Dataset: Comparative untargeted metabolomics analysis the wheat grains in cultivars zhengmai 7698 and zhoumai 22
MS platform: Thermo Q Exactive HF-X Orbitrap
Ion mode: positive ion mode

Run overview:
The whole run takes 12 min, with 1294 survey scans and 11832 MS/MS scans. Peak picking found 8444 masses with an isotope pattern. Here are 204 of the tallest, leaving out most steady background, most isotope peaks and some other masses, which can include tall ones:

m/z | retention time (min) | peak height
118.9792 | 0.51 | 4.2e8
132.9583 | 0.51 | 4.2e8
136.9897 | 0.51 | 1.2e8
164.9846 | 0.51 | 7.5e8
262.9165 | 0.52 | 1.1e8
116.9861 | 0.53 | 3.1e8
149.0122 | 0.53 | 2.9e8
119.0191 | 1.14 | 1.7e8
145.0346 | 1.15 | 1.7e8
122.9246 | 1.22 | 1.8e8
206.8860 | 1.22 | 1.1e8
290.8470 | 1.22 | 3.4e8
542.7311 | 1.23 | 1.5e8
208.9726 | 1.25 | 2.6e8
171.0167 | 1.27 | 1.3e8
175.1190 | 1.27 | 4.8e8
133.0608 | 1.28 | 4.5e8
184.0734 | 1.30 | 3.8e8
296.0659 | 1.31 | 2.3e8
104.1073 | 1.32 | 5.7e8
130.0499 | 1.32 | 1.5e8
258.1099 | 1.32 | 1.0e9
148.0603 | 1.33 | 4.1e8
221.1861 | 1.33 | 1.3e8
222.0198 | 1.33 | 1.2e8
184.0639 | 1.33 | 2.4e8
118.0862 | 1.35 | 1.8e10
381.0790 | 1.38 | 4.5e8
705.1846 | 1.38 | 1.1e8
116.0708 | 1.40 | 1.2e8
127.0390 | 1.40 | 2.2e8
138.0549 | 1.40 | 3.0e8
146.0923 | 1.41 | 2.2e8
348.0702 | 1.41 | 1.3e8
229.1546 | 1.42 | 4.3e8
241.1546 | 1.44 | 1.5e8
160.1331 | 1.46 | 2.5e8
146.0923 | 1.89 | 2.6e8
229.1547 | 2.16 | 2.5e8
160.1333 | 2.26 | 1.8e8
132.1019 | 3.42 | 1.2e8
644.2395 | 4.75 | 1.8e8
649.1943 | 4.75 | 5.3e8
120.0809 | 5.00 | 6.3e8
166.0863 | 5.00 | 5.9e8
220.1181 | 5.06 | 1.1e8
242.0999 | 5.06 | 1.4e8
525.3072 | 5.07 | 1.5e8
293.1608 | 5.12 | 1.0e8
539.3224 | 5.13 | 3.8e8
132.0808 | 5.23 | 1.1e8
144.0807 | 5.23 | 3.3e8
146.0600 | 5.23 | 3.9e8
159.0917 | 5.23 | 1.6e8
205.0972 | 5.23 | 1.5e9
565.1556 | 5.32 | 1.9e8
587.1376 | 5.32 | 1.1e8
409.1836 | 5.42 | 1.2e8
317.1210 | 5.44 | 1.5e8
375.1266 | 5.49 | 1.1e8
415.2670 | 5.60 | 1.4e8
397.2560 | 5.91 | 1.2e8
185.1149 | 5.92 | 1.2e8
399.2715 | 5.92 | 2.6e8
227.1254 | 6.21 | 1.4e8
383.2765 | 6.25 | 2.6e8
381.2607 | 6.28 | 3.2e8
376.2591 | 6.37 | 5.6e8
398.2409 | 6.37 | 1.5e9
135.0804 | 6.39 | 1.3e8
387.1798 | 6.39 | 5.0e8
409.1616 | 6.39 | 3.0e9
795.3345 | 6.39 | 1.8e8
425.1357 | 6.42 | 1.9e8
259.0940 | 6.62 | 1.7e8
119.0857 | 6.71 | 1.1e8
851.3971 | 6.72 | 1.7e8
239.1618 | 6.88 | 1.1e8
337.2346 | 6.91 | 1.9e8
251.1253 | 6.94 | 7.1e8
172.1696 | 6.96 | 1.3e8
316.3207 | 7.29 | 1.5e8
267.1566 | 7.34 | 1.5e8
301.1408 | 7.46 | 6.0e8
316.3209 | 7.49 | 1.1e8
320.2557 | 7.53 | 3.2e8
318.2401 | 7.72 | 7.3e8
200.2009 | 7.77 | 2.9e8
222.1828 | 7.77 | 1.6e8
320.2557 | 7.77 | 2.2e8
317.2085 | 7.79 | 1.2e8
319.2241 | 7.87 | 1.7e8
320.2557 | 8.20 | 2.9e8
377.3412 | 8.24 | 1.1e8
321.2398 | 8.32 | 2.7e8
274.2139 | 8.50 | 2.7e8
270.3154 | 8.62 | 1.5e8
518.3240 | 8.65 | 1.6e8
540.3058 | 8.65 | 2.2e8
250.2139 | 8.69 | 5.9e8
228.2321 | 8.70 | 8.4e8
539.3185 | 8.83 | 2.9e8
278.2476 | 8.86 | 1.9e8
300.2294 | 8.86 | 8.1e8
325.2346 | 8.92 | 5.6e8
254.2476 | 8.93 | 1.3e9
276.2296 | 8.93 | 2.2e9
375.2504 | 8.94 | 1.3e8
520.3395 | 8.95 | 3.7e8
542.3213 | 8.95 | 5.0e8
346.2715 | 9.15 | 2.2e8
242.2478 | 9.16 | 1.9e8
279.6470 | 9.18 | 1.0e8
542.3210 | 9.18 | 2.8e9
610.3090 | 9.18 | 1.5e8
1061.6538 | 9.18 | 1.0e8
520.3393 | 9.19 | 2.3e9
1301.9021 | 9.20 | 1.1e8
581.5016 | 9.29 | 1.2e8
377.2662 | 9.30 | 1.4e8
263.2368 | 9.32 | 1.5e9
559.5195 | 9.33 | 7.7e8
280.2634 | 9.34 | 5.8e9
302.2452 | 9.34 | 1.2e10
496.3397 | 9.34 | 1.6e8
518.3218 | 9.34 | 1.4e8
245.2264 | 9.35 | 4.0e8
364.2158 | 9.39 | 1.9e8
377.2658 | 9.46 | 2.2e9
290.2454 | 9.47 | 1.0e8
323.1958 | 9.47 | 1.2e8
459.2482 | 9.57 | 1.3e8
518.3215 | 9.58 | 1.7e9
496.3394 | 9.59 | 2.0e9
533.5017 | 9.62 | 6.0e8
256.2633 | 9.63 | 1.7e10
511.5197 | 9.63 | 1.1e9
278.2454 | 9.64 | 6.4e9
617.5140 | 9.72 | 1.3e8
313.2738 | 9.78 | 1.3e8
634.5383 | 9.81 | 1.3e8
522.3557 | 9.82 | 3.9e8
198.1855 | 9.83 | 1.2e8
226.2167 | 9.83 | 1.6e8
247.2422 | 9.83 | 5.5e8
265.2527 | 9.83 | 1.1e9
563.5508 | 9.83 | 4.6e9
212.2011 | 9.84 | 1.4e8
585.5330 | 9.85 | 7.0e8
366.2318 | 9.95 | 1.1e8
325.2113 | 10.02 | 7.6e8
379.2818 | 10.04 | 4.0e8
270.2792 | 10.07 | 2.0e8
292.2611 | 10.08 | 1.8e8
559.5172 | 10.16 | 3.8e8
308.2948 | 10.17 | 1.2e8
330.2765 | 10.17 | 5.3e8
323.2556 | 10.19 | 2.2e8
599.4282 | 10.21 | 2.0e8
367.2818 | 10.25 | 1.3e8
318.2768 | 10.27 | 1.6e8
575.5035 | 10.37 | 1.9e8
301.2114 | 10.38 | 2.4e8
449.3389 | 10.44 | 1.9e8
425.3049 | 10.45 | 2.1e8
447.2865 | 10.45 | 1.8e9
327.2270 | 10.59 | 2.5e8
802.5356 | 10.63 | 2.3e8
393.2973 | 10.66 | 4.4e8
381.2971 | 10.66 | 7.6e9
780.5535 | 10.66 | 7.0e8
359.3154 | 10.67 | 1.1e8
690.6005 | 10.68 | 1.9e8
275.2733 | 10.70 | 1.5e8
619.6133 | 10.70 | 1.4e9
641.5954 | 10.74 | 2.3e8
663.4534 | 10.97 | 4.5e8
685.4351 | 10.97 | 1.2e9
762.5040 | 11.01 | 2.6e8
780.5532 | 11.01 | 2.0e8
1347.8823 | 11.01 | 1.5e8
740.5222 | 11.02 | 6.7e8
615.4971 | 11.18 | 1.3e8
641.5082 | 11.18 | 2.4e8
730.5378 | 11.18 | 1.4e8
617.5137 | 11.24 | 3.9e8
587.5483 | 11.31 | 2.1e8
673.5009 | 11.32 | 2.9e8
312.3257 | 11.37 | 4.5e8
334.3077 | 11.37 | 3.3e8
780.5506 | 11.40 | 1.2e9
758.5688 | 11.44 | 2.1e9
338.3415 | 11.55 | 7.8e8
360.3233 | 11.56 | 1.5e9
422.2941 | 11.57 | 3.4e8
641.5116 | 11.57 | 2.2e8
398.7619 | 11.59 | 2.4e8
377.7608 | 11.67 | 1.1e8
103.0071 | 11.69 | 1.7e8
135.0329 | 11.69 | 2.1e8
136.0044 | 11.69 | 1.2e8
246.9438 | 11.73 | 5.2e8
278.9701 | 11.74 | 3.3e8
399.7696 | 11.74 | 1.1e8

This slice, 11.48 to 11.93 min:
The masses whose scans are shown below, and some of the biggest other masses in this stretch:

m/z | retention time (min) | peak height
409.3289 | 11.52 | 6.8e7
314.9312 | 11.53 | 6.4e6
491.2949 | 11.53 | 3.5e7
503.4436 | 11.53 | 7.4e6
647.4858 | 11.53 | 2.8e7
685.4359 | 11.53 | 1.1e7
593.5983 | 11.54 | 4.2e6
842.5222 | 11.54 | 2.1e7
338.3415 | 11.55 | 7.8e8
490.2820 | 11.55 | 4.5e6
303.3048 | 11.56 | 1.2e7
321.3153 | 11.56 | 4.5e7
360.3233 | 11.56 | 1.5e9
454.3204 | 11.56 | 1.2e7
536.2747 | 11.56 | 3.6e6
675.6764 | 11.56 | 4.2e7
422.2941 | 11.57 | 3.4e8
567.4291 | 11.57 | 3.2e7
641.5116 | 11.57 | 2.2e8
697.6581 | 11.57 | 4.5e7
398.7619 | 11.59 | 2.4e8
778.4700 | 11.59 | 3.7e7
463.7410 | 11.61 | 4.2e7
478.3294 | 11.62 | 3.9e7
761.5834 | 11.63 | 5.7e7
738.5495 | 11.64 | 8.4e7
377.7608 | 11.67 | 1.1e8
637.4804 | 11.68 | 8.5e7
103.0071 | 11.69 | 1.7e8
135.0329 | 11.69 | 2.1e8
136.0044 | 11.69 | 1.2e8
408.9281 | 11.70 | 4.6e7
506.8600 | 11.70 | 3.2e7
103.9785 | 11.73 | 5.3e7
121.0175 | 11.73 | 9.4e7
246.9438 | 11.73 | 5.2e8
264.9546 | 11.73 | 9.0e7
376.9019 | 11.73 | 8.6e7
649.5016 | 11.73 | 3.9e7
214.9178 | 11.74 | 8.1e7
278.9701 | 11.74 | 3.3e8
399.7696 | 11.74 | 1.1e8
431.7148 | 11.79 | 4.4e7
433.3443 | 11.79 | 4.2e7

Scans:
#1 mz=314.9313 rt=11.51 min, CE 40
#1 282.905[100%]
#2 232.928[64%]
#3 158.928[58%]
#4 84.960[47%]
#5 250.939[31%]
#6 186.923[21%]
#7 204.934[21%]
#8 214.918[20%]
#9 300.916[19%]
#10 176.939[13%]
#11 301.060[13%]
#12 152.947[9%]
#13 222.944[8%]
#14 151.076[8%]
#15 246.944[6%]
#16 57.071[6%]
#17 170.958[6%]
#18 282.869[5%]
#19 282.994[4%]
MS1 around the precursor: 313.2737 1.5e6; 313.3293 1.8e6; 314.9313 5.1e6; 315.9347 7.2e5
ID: Reads as inorganic or metal-containing ion. (p = 0.80)

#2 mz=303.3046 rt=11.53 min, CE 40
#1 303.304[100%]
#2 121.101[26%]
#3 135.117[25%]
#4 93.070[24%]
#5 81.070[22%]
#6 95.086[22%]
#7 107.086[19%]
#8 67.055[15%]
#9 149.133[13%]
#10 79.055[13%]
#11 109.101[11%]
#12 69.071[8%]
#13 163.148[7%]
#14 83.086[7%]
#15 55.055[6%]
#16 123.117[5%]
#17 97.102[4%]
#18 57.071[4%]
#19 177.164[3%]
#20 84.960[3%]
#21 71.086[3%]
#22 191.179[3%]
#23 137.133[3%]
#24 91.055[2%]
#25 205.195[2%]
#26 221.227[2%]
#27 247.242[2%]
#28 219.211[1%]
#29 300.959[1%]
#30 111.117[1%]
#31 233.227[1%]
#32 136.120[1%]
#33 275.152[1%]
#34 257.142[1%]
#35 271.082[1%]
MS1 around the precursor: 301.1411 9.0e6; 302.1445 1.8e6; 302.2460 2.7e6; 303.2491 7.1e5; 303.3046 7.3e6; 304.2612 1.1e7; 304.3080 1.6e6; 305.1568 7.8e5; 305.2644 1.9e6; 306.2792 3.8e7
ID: The ion is C22H39+. Possibly formed in the source. (p = 0.98).
Fragment ions: 55.055 C4H7+; 57.071 C4H9+; 67.055 C5H7+; 69.071 C5H9+; 71.086 C5H11+; 79.055 C6H7+; 81.070 C6H9+; 83.086 C6H11+; 91.055 C7H7+; 93.070 C7H9+; 95.086 C7H11+; 97.102 C7H13+; 107.086 C8H11+; 109.101 C8H13+; 111.117 C8H15+; 121.101 C9H13+; 123.117 C9H15+; 135.117 C10H15+; 137.133 C10H17+; 149.133 C11H17+; 163.148 C12H19+; 177.164 C13H21+; 191.179 C14H23+; 205.195 C15H25+ (loss of C7H14); 219.211 C16H27+ (loss of C6H12); 221.227 C16H29+ (loss of C6H10); 233.227 C17H29+ (loss of C5H10); 247.242 C18H31+ (loss of C4H8); 303.304 C22H39+ precursor

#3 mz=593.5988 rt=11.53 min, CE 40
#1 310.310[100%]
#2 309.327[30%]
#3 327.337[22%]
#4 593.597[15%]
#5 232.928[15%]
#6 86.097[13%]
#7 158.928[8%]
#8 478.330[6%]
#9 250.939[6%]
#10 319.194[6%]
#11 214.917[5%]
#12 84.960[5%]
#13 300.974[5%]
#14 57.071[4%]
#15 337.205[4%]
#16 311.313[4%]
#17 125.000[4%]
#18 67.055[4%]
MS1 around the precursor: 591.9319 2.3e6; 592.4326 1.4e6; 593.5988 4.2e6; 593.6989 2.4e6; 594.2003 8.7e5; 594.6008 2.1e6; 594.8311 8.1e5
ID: Tentatively CCCCCCCCCCCCCCCCCC(=O)NCCNC(=O)CCCCCCCCCCCCCCCCC or a related isomer (C38H76N2O2, [M+H]+). (p = 0.54). Class: Fatty Acyls.
Fragment ions: 57.071 C4H9+; 67.055 C5H7+; 86.097 C5H12N+; 309.327 C20H41N2+; 310.310 C20H40NO+; 327.337 C20H43N2O+; 593.597 C38H77N2O2+ precursor

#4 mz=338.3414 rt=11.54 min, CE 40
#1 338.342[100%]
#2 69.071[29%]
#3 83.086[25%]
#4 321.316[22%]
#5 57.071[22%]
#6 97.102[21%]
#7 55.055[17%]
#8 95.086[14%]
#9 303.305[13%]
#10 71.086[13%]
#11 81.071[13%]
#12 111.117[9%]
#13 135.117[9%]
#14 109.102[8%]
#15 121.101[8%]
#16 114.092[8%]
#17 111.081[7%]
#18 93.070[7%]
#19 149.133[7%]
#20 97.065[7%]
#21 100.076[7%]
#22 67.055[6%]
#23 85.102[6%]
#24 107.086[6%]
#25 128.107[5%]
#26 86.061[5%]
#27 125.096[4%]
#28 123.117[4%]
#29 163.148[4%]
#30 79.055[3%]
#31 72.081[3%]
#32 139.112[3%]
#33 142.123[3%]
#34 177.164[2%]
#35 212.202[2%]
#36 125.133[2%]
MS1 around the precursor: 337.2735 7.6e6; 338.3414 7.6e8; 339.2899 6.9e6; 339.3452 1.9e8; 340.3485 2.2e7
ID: The ion is C22H44NO+. (p = 1.00). Class: Fatty Acyls.
Fragment ions: 55.055 C4H7+; 57.071 C4H9+; 67.055 C5H7+; 69.071 C5H9+; 71.086 C5H11+; 72.081 C4H10N+; 79.055 C6H7+; 81.071 C6H9+; 83.086 C6H11+; 85.102 C6H13+; 86.061 C4H8NO+; 93.070 C7H9+; 95.086 C7H11+; 97.065 C6H9O+; 97.102 C7H13+; 100.076 C5H10NO+; 107.086 C8H11+; 109.102 C8H13+; 111.081 C7H11O+; 111.117 C8H15+; 114.092 C6H12NO+; 121.101 C9H13+; 123.117 C9H15+; 125.096 C8H13O+; 125.133 C9H17+; 128.107 C7H14NO+; 135.117 C10H15+; 139.112 C9H15O+; 142.123 C8H16NO+; 149.133 C11H17+; 163.148 C12H19+; 177.164 C13H21+; 212.202 C13H26NO+; 303.305 C22H39+ (loss of H2O + NH3); 321.316 C22H41O+ (loss of NH3); 338.342 C22H44NO+ precursor

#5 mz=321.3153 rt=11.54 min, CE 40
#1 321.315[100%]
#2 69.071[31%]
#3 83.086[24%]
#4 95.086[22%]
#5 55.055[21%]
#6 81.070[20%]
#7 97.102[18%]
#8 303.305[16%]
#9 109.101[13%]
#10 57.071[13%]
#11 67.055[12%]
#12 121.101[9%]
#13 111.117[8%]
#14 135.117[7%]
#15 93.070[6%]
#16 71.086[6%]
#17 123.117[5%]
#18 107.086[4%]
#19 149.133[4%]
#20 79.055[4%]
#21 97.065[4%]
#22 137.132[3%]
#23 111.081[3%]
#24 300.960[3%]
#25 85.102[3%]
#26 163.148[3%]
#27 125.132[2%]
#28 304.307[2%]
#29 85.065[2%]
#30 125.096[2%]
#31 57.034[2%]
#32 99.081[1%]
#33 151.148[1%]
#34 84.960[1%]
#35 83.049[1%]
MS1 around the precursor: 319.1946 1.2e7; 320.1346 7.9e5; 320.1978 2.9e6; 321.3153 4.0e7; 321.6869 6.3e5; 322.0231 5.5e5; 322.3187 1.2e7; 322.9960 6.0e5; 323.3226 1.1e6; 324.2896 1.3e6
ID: Comes out with scan 4, and the two masses fit one molecule, C22H43NO, as [M+H]+ there and [M+H-NH3]+ here. That would make the ion C22H41O+.
Fragment ions: 55.055 C4H7+; 57.034 C3H5O+; 57.071 C4H9+; 67.055 C5H7+; 69.071 C5H9+; 71.086 C5H11+; 79.055 C6H7+; 81.070 C6H9+; 83.049 C5H7O+; 83.086 C6H11+; 85.065 C5H9O+; 85.102 C6H13+; 93.070 C7H9+; 95.086 C7H11+; 97.065 C6H9O+; 97.102 C7H13+; 99.081 C6H11O+; 107.086 C8H11+; 109.101 C8H13+; 111.081 C7H11O+; 111.117 C8H15+; 121.101 C9H13+; 123.117 C9H15+; 125.096 C8H13O+; 125.132 C9H17+; 135.117 C10H15+; 137.132 C10H17+; 149.133 C11H17+; 151.148 C11H19+; 163.148 C12H19+; 303.305 C22H39+ (loss of H2O); 321.315 C22H41O+ precursor

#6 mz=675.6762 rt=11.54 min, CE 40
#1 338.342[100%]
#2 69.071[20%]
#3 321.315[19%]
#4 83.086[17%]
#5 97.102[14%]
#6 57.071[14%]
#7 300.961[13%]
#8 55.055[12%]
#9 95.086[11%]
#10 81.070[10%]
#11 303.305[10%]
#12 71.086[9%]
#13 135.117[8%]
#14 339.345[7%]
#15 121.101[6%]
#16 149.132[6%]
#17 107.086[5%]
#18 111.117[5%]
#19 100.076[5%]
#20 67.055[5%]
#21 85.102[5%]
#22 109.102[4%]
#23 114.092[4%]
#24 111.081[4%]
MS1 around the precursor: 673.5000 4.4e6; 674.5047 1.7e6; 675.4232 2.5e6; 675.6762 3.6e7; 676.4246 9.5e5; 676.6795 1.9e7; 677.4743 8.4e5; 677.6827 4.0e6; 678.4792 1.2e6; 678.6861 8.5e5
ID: Comes out with scan 4, and together they fit one molecule, C22H43NO, as [M+H]+ there and [2M+H]+ here. The ion is then C44H87N2O2+.
Fragment ions: 55.055 C4H7+; 57.071 C4H9+; 67.055 C5H7+; 69.071 C5H9+; 71.086 C5H11+; 81.070 C6H9+; 83.086 C6H11+; 85.102 C6H13+; 95.086 C7H11+; 97.102 C7H13+; 100.076 C5H10NO+; 107.086 C8H11+; 109.102 C8H13+; 111.081 C7H11O+; 111.117 C8H15+; 114.092 C6H12NO+; 121.101 C9H13+; 135.117 C10H15+; 149.132 C11H17+; 303.305 C22H39+; 321.315 C22H41O+; 338.342 C22H44NO+

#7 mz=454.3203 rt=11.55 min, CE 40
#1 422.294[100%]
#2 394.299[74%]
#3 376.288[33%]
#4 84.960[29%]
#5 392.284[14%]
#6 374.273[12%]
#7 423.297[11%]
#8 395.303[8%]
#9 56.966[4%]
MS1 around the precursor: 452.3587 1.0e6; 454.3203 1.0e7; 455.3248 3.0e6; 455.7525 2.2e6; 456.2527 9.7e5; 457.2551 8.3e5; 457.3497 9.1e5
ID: Mass differences fit C2H4O2 to 394.299. Candidate ion formulas, none certain: C22H48NO6S+, score 0.18.

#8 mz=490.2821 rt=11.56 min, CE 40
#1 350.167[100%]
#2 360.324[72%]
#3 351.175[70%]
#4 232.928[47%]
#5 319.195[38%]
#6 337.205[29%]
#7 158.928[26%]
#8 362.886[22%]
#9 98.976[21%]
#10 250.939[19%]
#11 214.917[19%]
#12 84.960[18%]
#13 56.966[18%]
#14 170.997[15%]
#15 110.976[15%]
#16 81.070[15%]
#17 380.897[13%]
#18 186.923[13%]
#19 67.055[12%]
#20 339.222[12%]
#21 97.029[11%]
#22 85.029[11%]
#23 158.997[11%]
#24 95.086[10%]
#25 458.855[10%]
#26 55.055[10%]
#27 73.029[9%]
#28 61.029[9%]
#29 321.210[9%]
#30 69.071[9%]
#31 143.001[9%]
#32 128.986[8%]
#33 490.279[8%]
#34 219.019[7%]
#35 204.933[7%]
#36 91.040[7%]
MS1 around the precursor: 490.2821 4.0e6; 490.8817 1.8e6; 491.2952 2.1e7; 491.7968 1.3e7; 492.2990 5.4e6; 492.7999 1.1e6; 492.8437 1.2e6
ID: Fragments with one fitting formula: 97.029 C5H5O2+, 95.086 C7H11+, 91.040 C3H7O3+, 85.029 C4H5O2+, 81.070 C6H9+, 73.029 C3H5O2+, 69.071 C5H9+, 67.055 C5H7+, 61.029 C2H5O2+, 55.055 C4H7+.

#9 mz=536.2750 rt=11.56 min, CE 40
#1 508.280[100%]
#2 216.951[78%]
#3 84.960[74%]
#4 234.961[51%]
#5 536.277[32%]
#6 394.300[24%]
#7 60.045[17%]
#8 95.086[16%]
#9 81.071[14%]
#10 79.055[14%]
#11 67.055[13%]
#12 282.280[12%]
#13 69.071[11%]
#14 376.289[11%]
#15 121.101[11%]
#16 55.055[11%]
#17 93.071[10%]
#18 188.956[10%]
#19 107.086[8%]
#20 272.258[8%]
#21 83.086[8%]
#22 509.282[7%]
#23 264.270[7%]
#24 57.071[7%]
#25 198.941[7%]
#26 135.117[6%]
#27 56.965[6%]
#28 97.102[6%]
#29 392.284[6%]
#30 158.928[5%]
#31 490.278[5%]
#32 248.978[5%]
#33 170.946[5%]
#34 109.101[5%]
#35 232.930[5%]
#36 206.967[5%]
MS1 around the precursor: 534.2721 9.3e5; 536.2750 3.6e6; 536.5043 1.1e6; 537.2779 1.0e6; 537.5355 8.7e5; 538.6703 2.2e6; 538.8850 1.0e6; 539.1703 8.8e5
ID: Mass differences fit CO to 508.280. Fragments with one fitting formula: 135.117 C10H15+, 121.101 C9H13+, 109.101 C8H13+, 107.086 C8H11+, 97.102 C7H13+, 95.086 C7H11+, 93.071 C7H9+, 83.086 C6H11+, 81.071 C6H9+, 79.055 C6H7+, 69.071 C5H9+, 67.055 C5H7+, 60.045 C2H6NO+, 57.071 C4H9+, 55.055 C4H7+.

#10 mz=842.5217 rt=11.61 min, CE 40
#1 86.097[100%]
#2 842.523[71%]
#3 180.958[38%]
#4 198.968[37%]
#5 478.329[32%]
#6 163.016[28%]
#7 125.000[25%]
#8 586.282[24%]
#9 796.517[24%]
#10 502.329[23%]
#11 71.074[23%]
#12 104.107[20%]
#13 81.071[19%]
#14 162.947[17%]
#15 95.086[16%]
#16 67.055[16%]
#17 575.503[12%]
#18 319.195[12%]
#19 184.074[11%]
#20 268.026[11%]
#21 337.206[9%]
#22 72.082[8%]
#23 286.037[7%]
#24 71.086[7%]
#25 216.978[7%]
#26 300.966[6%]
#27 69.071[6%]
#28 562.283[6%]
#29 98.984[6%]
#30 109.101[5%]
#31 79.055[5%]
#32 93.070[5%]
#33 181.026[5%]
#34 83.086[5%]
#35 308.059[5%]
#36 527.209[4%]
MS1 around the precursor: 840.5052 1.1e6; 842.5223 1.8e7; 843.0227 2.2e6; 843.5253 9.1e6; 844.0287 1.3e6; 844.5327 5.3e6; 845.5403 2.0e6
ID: Mass differences fit CH2O2 to 796.517. Fragments with one fitting formula: 109.101 C8H13+, 104.107 C5H14NO+, 95.086 C7H11+, 93.070 C7H9+, 86.097 C5H12N+, 81.071 C6H9+, 79.055 C6H7+, 72.082 C4H10N+, 71.086 C5H11+, 69.071 C5H9+, 67.055 C5H7+. Often a marker: 104.107 (choline); isomers are possible.

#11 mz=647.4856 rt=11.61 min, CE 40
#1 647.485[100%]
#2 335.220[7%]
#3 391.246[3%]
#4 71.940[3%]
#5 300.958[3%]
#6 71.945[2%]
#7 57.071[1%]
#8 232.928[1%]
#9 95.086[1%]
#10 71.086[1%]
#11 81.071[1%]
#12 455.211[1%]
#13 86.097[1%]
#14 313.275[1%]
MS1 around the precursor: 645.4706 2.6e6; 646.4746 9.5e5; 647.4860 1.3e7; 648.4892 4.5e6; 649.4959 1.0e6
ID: Fragments with one fitting formula: 95.086 C7H11+, 86.097 C5H12N+, 81.071 C6H9+, 71.086 C5H11+, 57.071 C4H9+.

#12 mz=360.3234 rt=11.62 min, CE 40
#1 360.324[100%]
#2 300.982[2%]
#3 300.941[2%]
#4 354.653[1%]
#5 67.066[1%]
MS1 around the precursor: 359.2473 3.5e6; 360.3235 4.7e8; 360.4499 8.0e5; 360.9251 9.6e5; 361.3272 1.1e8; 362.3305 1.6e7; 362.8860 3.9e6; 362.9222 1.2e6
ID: Elutes with scan 4, and together they fit one molecule, C22H43NO, as [M+H]+ there and [M+Na]+ here. So this ion is probably C22H43NNaO+.

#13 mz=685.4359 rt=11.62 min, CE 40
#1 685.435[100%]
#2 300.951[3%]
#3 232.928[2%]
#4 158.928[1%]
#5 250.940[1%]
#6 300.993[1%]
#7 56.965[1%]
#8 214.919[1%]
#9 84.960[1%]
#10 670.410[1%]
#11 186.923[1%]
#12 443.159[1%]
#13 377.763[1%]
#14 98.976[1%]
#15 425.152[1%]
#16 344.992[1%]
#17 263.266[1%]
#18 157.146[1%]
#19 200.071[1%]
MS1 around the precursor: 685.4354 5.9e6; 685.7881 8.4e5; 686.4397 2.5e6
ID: The ion is C42H63NaO4P+. Another ion of the same compound would help confirm this.

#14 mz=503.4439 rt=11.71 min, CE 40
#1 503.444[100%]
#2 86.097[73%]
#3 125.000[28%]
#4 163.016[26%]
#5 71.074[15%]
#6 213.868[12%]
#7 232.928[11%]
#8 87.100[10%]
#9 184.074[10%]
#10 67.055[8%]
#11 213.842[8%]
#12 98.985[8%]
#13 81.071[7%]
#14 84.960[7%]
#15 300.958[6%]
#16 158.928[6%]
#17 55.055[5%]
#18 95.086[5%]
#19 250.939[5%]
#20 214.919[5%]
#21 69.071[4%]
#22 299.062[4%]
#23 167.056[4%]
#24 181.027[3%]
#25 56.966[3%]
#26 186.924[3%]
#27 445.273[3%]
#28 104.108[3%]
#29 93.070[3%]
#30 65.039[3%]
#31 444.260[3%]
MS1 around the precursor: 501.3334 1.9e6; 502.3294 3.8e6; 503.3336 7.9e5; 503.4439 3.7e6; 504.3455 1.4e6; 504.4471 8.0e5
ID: Fragments with one fitting formula: 95.086 C7H11+, 86.097 C5H12N+, 81.071 C6H9+, 69.071 C5H9+, 67.055 C5H7+, 55.055 C4H7+.

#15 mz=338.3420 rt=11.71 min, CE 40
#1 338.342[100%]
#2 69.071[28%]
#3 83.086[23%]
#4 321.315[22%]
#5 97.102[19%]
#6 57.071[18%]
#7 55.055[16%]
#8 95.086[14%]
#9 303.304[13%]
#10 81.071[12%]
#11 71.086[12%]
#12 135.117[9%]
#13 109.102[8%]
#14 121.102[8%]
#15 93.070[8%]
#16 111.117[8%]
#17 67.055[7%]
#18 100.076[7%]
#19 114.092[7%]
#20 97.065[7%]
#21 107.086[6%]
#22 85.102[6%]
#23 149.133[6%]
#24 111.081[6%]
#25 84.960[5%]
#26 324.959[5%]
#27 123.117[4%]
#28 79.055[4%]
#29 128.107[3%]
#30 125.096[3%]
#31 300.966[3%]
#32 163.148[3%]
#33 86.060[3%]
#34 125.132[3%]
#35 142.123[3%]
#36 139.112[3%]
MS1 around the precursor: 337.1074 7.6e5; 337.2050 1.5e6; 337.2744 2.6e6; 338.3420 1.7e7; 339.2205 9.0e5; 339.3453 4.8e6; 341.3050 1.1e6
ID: C22H44NO+; most likely C22H43NO as [M+H]+. No structure assigned. (p = 0.93). Class: Fatty Acyls.
Fragment ions: 55.055 C4H7+; 57.071 C4H9+; 67.055 C5H7+; 69.071 C5H9+; 71.086 C5H11+; 79.055 C6H7+; 81.071 C6H9+; 83.086 C6H11+; 85.102 C6H13+; 86.060 C4H8NO+; 93.070 C7H9+; 95.086 C7H11+; 97.065 C6H9O+; 97.102 C7H13+; 100.076 C5H10NO+; 107.086 C8H11+; 109.102 C8H13+; 111.081 C7H11O+; 111.117 C8H15+; 114.092 C6H12NO+; 121.102 C9H13+; 123.117 C9H15+; 125.096 C8H13O+; 125.132 C9H17+; 128.107 C7H14NO+; 135.117 C10H15+; 139.112 C9H15O+; 142.123 C8H16NO+; 149.133 C11H17+; 163.148 C12H19+; 303.304 C22H39+ (loss of H2O + NH3); 321.315 C22H41O+ (loss of NH3); 338.342 C22H44NO+ precursor

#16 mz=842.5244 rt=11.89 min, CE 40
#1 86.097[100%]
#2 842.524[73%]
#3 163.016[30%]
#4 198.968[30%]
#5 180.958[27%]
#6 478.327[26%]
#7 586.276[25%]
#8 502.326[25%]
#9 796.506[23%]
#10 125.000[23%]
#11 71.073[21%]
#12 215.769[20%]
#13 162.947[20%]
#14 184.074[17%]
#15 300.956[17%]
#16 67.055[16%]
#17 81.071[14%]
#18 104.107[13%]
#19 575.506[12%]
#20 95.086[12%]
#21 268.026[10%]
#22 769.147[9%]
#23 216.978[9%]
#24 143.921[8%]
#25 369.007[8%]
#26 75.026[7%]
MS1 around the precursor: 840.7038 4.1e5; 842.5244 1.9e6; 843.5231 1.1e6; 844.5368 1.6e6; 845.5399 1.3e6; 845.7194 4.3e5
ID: Fragments with one fitting formula: 104.107 C5H14NO+, 95.086 C7H11+, 86.097 C5H12N+, 81.071 C6H9+, 67.055 C5H7+.

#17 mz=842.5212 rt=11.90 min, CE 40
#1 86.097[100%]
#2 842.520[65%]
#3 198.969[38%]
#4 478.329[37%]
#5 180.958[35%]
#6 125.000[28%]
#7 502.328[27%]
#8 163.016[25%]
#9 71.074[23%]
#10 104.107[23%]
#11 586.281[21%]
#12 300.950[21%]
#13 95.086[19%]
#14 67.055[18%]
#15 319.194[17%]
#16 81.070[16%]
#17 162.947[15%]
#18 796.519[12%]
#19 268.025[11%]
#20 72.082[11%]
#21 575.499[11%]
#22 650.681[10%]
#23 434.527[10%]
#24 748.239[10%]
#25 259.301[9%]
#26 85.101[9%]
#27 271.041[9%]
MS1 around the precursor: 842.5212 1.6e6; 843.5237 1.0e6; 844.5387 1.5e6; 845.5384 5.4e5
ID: Mass differences fit CH2O2 to 796.519. Fragments with one fitting formula: 104.107 C5H14NO+, 95.086 C7H11+, 86.097 C5H12N+, 85.101 C6H13+, 81.070 C6H9+, 72.082 C4H10N+, 67.055 C5H7+. Often a marker: 104.107 (choline), 86.097 (leucine or isoleucine immonium); isomers are possible.

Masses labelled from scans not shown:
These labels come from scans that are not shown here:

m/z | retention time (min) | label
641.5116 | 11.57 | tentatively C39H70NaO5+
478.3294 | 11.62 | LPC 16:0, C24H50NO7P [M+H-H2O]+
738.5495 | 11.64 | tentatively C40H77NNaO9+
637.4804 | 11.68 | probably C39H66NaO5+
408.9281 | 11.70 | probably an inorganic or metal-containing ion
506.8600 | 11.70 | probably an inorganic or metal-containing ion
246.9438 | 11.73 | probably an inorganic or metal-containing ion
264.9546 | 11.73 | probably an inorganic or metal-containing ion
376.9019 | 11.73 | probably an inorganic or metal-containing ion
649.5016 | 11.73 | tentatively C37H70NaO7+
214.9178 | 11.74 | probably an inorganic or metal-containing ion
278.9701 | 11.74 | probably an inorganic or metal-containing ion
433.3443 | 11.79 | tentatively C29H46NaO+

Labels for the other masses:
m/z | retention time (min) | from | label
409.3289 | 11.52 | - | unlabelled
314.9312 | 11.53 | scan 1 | probably an inorganic or metal-containing ion
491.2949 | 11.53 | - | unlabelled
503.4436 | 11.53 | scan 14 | unlabelled
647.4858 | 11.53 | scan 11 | unlabelled
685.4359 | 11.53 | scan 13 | probably C42H63NaO4P+
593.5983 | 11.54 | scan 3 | tentatively CCCCCCCCCCCCCCCCCC(=O)NCCNC(=O)CCCCCCCCCCCCCCCCC or an isomer, C38H76N2O2 [M+H]+, usually a lab contaminant
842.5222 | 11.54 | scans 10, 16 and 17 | unlabelled
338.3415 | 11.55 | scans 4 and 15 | probably C22H43NO [M+H]+
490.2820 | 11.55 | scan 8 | unlabelled
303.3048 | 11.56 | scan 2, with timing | C22H39+, probably an in-source fragment of the molecule that gives 338.3415 (C22H43NO)
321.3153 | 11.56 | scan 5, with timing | probably [M+H-NH3]+ of the molecule that gives 338.3415 (C22H43NO)
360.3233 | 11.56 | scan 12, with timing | probably [M+Na]+ of the molecule that gives 338.3415 (C22H43NO)
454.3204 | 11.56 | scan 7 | unlabelled
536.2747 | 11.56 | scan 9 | unlabelled
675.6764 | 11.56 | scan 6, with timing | probably [2M+H]+ of the molecule that gives 338.3415 (C22H43NO)
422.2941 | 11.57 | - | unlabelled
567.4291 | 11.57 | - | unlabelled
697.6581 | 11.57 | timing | probably [2M+Na]+ of the molecule that gives 338.3415 (C22H43NO)
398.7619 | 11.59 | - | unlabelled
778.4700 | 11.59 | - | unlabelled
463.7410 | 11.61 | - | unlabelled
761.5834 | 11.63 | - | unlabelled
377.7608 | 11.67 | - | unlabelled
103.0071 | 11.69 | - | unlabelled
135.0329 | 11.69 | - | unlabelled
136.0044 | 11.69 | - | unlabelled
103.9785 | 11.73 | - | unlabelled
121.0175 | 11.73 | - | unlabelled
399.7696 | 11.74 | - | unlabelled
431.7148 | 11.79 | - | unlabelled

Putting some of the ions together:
- At 11.55 min, 6 masses probably come from one molecule, C22H43NO: 338.3415 [M+H]+, 360.3233 [M+Na]+, 675.6764 [2M+H]+, 697.6581 [2M+Na]+, 321.3153 [M+H-NH3]+ and 303.3048 fragment.